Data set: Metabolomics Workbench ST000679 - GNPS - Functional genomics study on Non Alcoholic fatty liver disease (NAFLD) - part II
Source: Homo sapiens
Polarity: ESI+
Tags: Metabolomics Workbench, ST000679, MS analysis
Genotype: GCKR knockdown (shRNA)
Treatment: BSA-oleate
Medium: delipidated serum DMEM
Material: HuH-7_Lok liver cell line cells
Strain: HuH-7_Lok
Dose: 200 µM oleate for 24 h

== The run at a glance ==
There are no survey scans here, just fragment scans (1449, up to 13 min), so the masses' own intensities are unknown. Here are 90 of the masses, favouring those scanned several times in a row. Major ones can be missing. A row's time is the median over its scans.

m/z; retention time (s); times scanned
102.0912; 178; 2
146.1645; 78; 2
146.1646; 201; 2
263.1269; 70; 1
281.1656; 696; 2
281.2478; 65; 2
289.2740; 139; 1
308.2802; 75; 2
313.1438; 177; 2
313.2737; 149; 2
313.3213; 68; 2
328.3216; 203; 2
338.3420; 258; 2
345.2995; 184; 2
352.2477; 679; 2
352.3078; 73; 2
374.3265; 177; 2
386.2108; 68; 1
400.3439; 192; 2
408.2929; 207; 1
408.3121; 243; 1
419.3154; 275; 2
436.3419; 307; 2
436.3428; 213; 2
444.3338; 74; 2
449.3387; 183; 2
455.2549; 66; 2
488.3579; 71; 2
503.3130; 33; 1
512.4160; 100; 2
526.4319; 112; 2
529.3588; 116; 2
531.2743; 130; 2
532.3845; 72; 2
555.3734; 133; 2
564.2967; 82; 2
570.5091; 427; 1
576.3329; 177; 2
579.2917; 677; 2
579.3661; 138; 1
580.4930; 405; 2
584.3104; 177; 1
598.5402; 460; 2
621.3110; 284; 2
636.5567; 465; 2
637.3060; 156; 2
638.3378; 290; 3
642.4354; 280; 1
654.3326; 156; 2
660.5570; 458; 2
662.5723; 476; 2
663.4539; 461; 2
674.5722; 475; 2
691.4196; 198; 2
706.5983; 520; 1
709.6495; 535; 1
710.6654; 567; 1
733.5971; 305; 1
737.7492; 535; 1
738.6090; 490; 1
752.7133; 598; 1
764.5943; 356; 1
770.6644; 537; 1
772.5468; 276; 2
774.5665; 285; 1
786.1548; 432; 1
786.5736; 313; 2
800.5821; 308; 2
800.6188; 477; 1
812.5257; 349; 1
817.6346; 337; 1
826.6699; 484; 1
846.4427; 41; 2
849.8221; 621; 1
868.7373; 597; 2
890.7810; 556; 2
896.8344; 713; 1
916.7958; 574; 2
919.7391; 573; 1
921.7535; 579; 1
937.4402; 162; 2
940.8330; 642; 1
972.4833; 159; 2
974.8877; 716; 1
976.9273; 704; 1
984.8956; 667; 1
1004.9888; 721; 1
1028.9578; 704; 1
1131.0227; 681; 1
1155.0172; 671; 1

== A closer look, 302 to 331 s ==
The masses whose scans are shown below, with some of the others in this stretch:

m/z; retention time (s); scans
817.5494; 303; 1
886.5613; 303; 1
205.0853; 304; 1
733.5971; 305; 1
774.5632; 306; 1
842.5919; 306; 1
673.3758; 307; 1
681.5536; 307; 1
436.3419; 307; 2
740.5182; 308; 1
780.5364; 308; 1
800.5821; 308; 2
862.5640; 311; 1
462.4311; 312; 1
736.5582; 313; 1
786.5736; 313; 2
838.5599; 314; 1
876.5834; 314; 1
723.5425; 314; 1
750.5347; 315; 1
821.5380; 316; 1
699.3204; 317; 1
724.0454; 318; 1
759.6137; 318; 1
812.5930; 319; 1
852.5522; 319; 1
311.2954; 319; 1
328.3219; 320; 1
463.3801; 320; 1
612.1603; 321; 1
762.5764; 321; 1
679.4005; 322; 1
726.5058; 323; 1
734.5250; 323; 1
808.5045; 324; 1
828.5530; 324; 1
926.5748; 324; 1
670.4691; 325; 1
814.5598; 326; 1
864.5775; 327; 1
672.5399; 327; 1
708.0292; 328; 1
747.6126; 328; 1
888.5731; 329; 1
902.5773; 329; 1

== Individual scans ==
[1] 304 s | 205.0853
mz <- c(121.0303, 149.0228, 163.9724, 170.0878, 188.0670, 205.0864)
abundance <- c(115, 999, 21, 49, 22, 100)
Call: Ion formula C12H13O3+; adduct and structure open. Class: Benzene and substituted derivatives.
Peak assignments: m/z 205.0864 precursor; m/z 149.0228 C8H5O3+ loss of C4H8

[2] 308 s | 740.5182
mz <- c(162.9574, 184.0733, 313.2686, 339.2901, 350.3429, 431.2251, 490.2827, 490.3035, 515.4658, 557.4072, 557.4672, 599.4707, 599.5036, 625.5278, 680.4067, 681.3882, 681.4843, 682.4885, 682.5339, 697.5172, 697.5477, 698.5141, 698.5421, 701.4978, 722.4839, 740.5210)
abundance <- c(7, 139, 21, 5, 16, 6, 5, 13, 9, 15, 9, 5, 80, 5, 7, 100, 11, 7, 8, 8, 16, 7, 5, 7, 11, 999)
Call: Precursor ion composition C41H75NO8P+; no structure assigned.
Peak assignments: m/z 740.5210 precursor; m/z 698.5141 C39H73NO7P+ loss of C2H2O; m/z 697.5172 C40H74O7P+ loss of HNCO; m/z 681.4843 C39H70O7P+ loss of C2H5NO; m/z 599.5036 C39H67O4+; m/z 515.4658 C31H63O5+; m/z 350.3429 C23H44NO+; m/z 184.0733 C5H15NO4P+

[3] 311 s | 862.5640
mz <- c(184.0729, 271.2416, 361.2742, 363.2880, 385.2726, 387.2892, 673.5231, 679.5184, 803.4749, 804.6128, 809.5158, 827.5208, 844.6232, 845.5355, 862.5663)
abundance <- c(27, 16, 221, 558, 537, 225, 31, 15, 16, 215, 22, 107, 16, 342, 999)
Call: Mass differences fit NH3 to 845.5355. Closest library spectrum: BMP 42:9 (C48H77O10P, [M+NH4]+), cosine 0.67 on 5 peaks; too weak to name it.

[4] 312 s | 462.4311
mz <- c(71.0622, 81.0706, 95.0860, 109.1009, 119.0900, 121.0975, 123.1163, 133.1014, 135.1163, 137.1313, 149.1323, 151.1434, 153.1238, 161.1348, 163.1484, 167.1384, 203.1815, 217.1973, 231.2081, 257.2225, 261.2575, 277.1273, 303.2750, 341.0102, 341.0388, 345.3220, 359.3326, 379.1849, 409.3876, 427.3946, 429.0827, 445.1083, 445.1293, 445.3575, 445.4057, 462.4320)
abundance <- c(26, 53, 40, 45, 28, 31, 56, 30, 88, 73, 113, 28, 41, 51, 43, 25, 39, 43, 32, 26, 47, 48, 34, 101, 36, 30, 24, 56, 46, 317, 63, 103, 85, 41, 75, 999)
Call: Ion formula probably C30H56NO2+.
Peak assignments: m/z 462.4320 precursor; m/z 445.4057 C30H53O2+ loss of NH3; m/z 427.3946 C30H51O+ loss of H2O + NH3; m/z 359.3326 C25H43O+; m/z 261.2575 C19H33+; m/z 163.1484 C12H19+; m/z 149.1323 C11H17+; m/z 137.1313 C10H17+; m/z 135.1163 C10H15+; m/z 133.1014 C10H13+; m/z 123.1163 C9H15+; m/z 109.1009 C8H13+; m/z 95.0860 C7H11+; m/z 81.0706 C6H9+
Ranked candidates for C30H52O2 [M+NH4]+: Cycloartane-3I(2),25-diol, CC(CCCC(C)(C)O)C1CCC2(C)C3CCC4C(C)(C)C(O)CCC45CC35CCC12C (0.07); CCCCC(C)(O)CCC(C)C1CCC2C3CC=C4CC(C)(O)CCC4(C)C3CCC12C (0.04); other (0.89)

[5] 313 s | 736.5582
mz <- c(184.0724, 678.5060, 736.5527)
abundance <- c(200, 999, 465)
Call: Ion formula probably C44H71N7NaO+.
Peak assignments: m/z 736.5527 precursor; m/z 678.5060 C42H65N5NaO+ loss of C2H6N2

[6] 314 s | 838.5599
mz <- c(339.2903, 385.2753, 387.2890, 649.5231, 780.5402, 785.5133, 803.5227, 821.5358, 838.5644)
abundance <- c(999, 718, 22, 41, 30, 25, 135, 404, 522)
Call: Ion formula C46H81NO10P+; adduct and structure open. Class: Glycerophospholipids.
Peak assignments: m/z 838.5644 precursor; m/z 821.5358 C46H78O10P+ loss of NH3; m/z 803.5227 C46H76O9P+ loss of H2O + NH3; m/z 339.2903 C21H39O3+

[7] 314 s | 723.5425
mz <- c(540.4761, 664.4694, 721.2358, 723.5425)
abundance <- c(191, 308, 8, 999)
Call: Tentatively the lipid SM 34:2;O2 (C39H77N2O6P, [M+Na]+).
Peak assignments: m/z 723.5425 precursor; m/z 664.4694 C36H68NNaO6P+ loss of C3H9N

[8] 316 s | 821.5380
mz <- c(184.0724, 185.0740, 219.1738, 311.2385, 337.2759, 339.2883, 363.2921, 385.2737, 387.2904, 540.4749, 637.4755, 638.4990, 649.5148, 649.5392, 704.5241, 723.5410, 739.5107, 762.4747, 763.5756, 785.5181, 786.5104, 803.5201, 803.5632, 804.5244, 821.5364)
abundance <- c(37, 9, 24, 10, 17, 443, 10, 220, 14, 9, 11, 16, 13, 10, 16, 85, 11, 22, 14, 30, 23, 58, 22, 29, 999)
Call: Ion formula probably C46H78O10P+.
Peak assignments: m/z 821.5364 precursor; m/z 803.5201 C46H76O9P+ loss of H2O; m/z 385.2737 C25H37O3+; m/z 339.2883 C21H39O3+; m/z 219.1738 C15H23O+

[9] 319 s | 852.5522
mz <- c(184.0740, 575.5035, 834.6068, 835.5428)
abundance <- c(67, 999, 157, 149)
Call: C43H83NO13P+; most likely C43H79O13P as [M+NH4]+. No structure assigned. Class: Glycerophospholipids.
Peak assignments: m/z 575.5035 C37H67O4+; m/z 184.0740 C5H15NO4P+

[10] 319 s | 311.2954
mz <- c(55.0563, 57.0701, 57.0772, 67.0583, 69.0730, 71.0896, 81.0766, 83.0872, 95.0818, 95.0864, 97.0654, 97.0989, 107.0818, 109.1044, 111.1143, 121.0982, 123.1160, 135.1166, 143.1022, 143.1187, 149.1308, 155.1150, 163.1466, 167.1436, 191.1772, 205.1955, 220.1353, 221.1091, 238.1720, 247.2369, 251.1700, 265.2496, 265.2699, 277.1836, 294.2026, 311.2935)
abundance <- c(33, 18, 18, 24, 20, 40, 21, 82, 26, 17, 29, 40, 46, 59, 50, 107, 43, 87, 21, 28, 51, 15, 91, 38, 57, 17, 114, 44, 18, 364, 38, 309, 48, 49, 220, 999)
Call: Ion formula C20H39O2+; adduct and structure open.

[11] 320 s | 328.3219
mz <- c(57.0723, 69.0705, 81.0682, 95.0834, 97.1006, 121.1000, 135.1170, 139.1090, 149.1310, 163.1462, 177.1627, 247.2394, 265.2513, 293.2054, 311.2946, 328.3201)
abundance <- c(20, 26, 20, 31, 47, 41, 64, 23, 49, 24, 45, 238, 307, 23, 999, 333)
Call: Likely the lipid FA 18:1 ethyl ester (C20H38O2, [M+NH4]+).
Peak assignments: m/z 328.3201 precursor; m/z 311.2946 C20H39O2+ loss of NH3; m/z 265.2513 C18H33O+; m/z 177.1627 C13H21+; m/z 135.1170 C10H15+; m/z 121.1000 C9H13+; m/z 97.1006 C7H13+

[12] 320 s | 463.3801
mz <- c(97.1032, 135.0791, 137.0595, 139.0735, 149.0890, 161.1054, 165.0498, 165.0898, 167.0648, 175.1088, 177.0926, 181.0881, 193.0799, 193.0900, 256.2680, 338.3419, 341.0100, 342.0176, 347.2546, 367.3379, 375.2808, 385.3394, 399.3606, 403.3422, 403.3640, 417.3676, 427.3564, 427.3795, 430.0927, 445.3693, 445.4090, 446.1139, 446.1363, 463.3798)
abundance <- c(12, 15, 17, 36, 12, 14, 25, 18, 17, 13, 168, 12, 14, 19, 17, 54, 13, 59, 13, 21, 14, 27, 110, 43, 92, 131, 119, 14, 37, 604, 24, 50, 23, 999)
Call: Ion formula probably C29H51O4+. A better scan would help confirm this.
Peak assignments: m/z 463.3798 precursor; m/z 445.3693 C29H49O3+ loss of H2O; m/z 427.3564 C29H47O2+ loss of 2 H2O; m/z 399.3606 C28H47O+ loss of CH2O2 + H2O
Ranked candidates for C29H50O4 [M+H]+: Alpha-Tocospiro A, CC(=O)C1(O)C(C)=C(C)C(=O)C12CCC(C)(CCCC(C)CCCC(C)CCCC(C)C)O2 (0.13); CC(=O)C12OC(C)(CCCC(C)CCCC(C)CCCC(C)C)CCC1(O)C(=O)C(C)=C2C (0.10); CC1=C(C)C(=O)C2(CCC(C)(O)CCCC(C)CCCC(C)CCCC(C)C)OC2(C)C1=O (0.06); other (0.71)

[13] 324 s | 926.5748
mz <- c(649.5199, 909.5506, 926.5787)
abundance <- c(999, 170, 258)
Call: C49H85NO13P+; most likely C49H81O13P as [M+NH4]+. No structure assigned.
Peak assignments: m/z 926.5787 precursor; m/z 909.5506 C49H82O13P+ loss of NH3

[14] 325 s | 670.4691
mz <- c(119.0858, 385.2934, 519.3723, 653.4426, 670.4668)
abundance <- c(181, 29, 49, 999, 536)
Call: C40H64NO7+; most likely C40H60O7 as [M+NH4]+. No structure assigned.
Peak assignments: m/z 670.4668 precursor; m/z 653.4426 C40H61O7+ loss of NH3; m/z 119.0858 C9H11+

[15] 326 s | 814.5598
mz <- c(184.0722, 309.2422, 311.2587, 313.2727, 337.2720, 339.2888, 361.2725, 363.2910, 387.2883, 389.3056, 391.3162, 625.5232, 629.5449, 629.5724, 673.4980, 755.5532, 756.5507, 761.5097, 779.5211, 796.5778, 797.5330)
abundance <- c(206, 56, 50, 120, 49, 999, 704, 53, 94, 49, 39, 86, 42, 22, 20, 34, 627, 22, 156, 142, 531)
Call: Ion formula C44H81NO10P+; adduct and structure open. Class: Glycerophospholipids.
Peak assignments: m/z 797.5330 C44H78O10P+ loss of NH3; m/z 779.5211 C44H76O9P+ loss of H2O + NH3; m/z 756.5507 C42H79NO8P+ loss of C2H2O2; m/z 389.3056 C25H41O3+; m/z 387.2883 C25H39O3+; m/z 361.2725 C23H37O3+; m/z 339.2888 C21H39O3+; m/z 337.2720 C21H37O3+; m/z 313.2727 C19H37O3+; m/z 311.2587 C19H35O3+; m/z 309.2422 C19H33O3+; m/z 184.0722 C5H15NO4P+

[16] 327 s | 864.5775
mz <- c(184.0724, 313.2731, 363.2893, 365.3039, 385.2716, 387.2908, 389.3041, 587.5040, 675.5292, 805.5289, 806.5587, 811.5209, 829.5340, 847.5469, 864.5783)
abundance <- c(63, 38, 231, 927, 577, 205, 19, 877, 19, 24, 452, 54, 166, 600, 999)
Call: Ion formula C48H83NO10P+; adduct and structure open. Class: Glycerophospholipids.
Peak assignments: m/z 864.5783 precursor; m/z 847.5469 C48H80O10P+ loss of NH3; m/z 829.5340 C48H78O9P+ loss of H2O + NH3; m/z 811.5209 C48H76O8P+ loss of 2 H2O + NH3; m/z 587.5040 C38H67O4+; m/z 365.3039 C23H41O3+; m/z 363.2893 C23H39O3+; m/z 313.2731 C19H37O3+; m/z 184.0724 C5H15NO4P+

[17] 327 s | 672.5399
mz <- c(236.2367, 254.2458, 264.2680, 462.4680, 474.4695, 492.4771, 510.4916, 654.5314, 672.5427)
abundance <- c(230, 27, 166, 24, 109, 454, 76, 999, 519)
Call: Likely the lipid HexCer 32:1;O2 (C38H73NO8, [M+H]+).
Peak assignments: m/z 672.5427 precursor; m/z 654.5314 C38H72NO7+ loss of H2O; m/z 492.4771 C32H62NO2+; m/z 264.2680 C18H34N+; m/z 236.2367 C16H30N+

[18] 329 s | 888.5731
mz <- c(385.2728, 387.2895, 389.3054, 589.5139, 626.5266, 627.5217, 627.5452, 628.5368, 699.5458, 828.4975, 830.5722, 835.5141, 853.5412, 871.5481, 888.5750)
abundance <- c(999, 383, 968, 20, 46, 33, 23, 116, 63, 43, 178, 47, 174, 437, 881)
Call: Ion formula probably C50H83NO10P+.
Peak assignments: m/z 888.5750 precursor; m/z 871.5481 C50H80O10P+ loss of NH3; m/z 853.5412 C50H78O9P+ loss of H2O + NH3; m/z 699.5458 C44H76O4P+; m/z 389.3054 C25H41O3+; m/z 387.2895 C25H39O3+

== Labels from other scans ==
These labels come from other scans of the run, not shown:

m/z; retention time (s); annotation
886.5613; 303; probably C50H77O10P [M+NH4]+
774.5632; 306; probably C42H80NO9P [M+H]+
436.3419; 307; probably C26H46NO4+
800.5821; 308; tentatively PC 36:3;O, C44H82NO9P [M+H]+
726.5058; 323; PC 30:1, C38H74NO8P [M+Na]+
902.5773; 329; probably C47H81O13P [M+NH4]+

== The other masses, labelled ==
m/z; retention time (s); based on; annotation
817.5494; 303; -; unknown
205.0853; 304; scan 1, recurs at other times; C12H13O3+ (perhaps background, or a peak's tail)
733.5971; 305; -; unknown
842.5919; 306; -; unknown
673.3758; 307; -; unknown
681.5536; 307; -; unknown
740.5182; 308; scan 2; C41H75NO8P+
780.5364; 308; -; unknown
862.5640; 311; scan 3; unknown
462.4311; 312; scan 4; tentatively C30H56NO2+
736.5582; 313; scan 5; tentatively C44H71N7NaO+
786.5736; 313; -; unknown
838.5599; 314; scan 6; C46H81NO10P+
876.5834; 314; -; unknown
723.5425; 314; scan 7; tentatively SM 34:2;O2, C39H77N2O6P [M+Na]+
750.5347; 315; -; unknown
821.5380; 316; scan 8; tentatively C46H78O10P+
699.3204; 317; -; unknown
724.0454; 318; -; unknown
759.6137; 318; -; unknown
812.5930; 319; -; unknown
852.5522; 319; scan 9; probably C43H79O13P [M+NH4]+
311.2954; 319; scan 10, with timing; probably [M+H]+ of the molecule that gives 328.3219 (likely FA 18:1 ethyl ester)
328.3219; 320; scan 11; likely FA 18:1 ethyl ester, C20H38O2 [M+NH4]+
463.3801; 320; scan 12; tentatively C29H51O4+
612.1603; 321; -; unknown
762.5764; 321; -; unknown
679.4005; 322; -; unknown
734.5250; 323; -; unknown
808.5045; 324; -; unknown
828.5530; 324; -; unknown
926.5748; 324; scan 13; probably C49H81O13P [M+NH4]+
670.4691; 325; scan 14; probably C40H60O7 [M+NH4]+
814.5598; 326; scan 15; C44H81NO10P+
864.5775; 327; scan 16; C48H83NO10P+
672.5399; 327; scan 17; likely HexCer 32:1;O2, C38H73NO8 [M+H]+
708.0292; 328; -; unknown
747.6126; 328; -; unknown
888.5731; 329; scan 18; tentatively C50H83NO10P+

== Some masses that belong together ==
- At 320 s, 2 masses probably come from one molecule, likely FA 18:1 ethyl ester (C20H38O2): 328.3219 [M+NH4]+ and 311.2954 [M+H]+.